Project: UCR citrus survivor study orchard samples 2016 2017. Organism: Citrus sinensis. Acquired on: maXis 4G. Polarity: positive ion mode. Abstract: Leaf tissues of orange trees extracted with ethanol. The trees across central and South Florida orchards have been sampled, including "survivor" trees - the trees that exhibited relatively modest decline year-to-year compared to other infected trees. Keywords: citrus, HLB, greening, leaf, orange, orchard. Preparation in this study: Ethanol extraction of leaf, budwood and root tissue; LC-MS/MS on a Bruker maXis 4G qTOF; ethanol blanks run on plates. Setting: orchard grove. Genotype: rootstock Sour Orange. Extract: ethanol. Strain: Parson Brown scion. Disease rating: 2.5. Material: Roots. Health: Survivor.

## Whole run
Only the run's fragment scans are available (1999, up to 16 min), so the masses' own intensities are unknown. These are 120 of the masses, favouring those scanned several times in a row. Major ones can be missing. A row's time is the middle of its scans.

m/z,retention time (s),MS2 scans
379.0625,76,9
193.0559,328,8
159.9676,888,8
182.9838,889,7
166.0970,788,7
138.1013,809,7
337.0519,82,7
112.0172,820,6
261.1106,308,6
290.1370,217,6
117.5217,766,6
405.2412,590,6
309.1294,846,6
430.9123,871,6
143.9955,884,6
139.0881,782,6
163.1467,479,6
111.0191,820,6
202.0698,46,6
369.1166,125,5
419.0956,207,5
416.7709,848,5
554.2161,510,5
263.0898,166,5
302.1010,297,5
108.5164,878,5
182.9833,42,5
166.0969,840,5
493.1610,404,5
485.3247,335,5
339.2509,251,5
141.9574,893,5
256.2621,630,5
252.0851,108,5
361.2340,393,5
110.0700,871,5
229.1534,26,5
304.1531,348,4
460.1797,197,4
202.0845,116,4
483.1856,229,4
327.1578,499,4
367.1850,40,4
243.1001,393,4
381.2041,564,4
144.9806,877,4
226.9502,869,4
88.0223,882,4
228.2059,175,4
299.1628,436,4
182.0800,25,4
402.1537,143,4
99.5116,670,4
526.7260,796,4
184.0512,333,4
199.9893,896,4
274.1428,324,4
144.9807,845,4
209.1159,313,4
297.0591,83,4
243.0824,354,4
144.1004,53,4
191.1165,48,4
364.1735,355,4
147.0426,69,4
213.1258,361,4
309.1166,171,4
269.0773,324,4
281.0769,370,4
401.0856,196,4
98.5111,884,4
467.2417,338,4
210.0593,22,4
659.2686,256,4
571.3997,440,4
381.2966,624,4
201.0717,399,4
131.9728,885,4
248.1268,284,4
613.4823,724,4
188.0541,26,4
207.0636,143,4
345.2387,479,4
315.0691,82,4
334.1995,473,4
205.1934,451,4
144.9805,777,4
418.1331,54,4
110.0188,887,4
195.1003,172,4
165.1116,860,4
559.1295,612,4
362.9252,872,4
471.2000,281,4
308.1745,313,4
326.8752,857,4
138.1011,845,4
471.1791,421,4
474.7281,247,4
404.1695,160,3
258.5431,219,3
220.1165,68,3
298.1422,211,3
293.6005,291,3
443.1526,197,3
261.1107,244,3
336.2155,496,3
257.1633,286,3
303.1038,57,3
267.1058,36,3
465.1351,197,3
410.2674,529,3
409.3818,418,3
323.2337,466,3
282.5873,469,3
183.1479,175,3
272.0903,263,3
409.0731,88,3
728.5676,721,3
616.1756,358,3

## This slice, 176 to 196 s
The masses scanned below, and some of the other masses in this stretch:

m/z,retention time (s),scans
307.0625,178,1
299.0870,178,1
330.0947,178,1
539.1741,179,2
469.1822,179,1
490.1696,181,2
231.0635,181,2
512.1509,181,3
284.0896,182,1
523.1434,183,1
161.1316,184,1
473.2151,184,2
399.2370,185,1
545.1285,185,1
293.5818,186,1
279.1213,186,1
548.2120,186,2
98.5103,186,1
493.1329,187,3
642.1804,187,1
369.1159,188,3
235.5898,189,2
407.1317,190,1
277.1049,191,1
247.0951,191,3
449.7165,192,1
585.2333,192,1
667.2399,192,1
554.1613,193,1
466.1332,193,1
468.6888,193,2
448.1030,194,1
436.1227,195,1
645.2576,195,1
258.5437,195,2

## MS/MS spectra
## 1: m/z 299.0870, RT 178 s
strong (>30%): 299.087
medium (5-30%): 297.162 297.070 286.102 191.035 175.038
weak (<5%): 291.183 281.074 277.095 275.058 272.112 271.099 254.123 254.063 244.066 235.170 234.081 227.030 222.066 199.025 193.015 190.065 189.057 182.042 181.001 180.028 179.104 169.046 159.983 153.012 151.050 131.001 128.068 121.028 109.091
Losses from the precursor: H2O to 281.074, CH3NO to 254.063.

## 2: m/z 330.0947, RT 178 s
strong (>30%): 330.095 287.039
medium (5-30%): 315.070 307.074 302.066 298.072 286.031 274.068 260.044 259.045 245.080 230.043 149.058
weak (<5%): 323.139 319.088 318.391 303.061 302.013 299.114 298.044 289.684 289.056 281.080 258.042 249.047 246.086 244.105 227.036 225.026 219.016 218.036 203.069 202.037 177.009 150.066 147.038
Ion formula probably C17H16NO6+. This scan alone may not settle the call.
Annotated peaks:
- 149.058 C9H9O2+
- 203.069 C12H11O3+
- 230.043 C12H8NO4+
- 245.080 C14H13O4+ (loss of C3H3NO2)
- 274.068 C14H12NO5+ (loss of C3H4O)
- 286.031 C14H8NO6+ (loss of C3H8)
- 302.066 C15H12NO6+ (loss of C2H4)
- 330.095 precursor

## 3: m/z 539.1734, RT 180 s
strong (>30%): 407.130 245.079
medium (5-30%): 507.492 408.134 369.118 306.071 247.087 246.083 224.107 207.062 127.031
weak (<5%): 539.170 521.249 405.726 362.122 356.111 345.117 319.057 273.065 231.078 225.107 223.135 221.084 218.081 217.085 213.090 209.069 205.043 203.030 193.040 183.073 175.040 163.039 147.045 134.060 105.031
Ion C25H31O13+, likely [M+H]+ of C25H30O13; structure open. This scan alone may not settle the call.
Annotated peaks:
- 207.062 C11H11O4+
- 217.085 C13H13O3+
- 231.078 C17H11O+
- 245.079 C14H13O4+
- 407.130 C20H23O9+
- 539.170 precursor

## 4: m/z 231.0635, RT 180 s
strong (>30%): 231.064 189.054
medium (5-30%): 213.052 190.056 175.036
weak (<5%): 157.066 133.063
Ion formula C13H11O4+; adduct and structure open. This scan alone may not settle the call.
Annotated peaks:
- 189.054 C11H9O3+ (loss of C2H2O)
- 213.052 C13H9O3+ (loss of H2O)
- 231.064 precursor

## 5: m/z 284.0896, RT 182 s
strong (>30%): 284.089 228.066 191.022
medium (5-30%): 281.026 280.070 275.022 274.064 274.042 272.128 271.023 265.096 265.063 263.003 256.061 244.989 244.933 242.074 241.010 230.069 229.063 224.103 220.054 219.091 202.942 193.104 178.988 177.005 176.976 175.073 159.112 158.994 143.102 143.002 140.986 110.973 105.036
Ion formula probably C16H14NO4+. This scan alone may not settle the call.

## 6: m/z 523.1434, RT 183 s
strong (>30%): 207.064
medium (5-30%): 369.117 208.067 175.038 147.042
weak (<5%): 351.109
Ion C24H27O13+, likely [M+H]+ of C24H26O13; structure open. Likely class: Organooxygen compounds.
Annotated peaks:
- 147.042 C9H7O2+
- 175.038 C10H7O3+
- 207.064 C11H11O4+
- 369.117 C17H21O9+

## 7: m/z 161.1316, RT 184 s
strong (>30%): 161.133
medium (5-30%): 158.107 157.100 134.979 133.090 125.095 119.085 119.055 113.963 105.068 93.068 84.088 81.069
Ion formula C12H17+; adduct and structure open. This scan alone may not settle the call.

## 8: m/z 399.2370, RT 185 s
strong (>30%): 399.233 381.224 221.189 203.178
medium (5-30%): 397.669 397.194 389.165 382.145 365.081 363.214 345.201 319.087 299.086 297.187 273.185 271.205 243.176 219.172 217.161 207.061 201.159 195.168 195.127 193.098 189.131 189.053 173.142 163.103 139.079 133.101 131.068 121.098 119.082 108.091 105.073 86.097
Losses from the precursor: H2O to 381.224, 2 H2O to 363.214, 3 H2O to 345.201, C6H12O6 to 219.172. By mass alone: 133.101 C10H13+, 86.097 C5H12N+.

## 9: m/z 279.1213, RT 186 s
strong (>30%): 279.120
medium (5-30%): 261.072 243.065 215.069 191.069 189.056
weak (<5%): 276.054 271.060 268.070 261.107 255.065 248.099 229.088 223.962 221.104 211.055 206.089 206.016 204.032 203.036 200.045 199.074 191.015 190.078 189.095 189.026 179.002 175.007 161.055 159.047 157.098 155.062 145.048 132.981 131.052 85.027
Losses from the precursor: H2O to 261.107, C5H8 to 211.055.

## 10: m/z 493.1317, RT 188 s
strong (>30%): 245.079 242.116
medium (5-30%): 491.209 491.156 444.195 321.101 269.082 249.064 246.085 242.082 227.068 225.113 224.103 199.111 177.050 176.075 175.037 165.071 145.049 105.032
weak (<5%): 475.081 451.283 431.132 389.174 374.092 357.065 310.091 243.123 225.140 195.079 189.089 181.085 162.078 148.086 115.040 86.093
Ion formula C23H25O12+; adduct and structure open.
Annotated peaks:
- 105.032 C7H5O+
- 145.049 C6H9O4+
- 175.037 C10H7O3+
- 181.085 C10H13O3+
- 189.089 C12H13O2+
- 199.111 C14H15O+
- 227.068 C14H11O3+
- 243.123 C12H19O5+
- 245.079 C14H13O4+
- 431.132 C22H23O9+ (loss of CH2O3)

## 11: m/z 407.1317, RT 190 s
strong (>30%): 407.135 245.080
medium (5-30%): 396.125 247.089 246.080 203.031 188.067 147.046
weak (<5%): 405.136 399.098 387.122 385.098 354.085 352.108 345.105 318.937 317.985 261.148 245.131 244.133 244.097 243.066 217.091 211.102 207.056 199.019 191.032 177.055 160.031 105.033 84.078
Ion C20H23O9+, likely [M+H]+ of C20H22O9; structure open. This scan alone may not settle the call.
Annotated peaks:
- 191.032 C10H7O4+
- 203.031 C11H7O4+
- 245.080 C14H13O4+

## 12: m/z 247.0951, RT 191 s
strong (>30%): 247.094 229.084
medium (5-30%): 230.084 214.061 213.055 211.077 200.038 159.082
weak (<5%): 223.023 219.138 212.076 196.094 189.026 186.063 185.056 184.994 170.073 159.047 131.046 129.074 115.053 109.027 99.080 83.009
Ion formula C14H15O4+; adduct and structure open.
Annotated peaks:
- 185.056 C12H9O2+ (loss of C2H6O2)
- 229.084 C14H13O3+ (loss of H2O)
- 247.094 precursor
Possible structures for C14H14O4 [M+H]+ (probability):
- 7% Aegelinol, CC1(C)Oc2cc3oc(=O)ccc3cc2CC1O
- 3% Marmesin, CC(C)(O)C1Cc2cc3ccc(=O)oc3cc2O1
- 90% none of these

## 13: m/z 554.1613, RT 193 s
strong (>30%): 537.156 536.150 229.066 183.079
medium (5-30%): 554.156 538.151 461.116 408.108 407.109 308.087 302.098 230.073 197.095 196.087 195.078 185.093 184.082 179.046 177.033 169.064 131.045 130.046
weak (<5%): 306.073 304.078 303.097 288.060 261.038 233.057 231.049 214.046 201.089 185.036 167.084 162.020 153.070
Ranked ion formulas (unconfirmed): C23H28N3O13+ 0.20.

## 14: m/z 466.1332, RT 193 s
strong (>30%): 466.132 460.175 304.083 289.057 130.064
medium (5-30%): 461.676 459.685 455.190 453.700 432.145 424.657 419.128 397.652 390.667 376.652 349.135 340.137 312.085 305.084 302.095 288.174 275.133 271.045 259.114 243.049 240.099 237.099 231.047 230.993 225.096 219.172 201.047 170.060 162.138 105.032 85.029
Ion formula probably C21H24NO11+.
Annotated peaks:
- 85.029 C4H5O2+
- 105.032 C7H5O+
- 130.064 C9H8N+
- 170.060 C11H8NO+
- 225.096 C8H17O7+
- 231.047 C9H11O7+
- 240.099 C15H14NO2+
- 243.049 C10H11O7+
- 259.114 C12H19O6+
- 312.085 C17H14NO5+
- 466.132 precursor

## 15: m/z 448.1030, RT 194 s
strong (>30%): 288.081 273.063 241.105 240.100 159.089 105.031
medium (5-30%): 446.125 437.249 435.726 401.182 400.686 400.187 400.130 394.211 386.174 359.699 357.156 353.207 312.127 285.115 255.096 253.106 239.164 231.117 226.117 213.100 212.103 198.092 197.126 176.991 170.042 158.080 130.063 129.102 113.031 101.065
Ranked ion formulas (unconfirmed): C24H18NO8+ 0.30; C16H22N3O10S+ 0.14.

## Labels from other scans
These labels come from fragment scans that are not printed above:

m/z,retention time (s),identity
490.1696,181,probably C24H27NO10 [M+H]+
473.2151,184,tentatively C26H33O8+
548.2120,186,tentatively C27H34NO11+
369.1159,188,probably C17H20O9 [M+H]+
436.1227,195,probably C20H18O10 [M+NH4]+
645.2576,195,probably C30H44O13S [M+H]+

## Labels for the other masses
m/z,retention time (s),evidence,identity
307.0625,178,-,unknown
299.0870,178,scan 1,unknown
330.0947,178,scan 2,tentatively C17H16NO6+
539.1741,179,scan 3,probably C25H30O13 [M+H]+
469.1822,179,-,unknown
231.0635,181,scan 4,probably C13H11O4+
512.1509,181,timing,probably [M+Na]+ of the molecule that gives 490.1696 (C24H27NO10)
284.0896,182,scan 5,tentatively C16H14NO4+
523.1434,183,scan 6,probably C24H26O13 [M+H]+
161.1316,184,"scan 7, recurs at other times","probably C12H17+ (perhaps background, or a peak's tail)"
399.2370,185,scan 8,unknown
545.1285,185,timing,probably [M+Na]+ of the molecule that gives 523.1434 (C24H26O13)
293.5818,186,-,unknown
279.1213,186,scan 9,unknown
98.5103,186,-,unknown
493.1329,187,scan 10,C23H25O12+
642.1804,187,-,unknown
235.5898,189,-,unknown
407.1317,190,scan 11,probably C20H22O9 [M+H]+
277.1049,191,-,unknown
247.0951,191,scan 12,C14H15O4+
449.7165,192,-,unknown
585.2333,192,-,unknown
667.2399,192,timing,probably [M+Na]+ of the molecule that gives 645.2576 (C30H44O13S)
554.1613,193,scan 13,unknown
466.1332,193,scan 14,tentatively C21H24NO11+
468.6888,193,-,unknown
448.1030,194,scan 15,unknown
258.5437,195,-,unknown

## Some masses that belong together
- At 181 s, 2 masses probably come from one molecule, C24H27NO10: 490.1696 [M+H]+ and 512.1509 [M+Na]+.
- At 183 s, 2 masses probably come from one molecule, C24H26O13: 523.1434 [M+H]+ and 545.1285 [M+Na]+.
- At 195 s, 2 masses probably come from one molecule, C30H44O13S: 645.2576 [M+H]+ and 667.2399 [M+Na]+.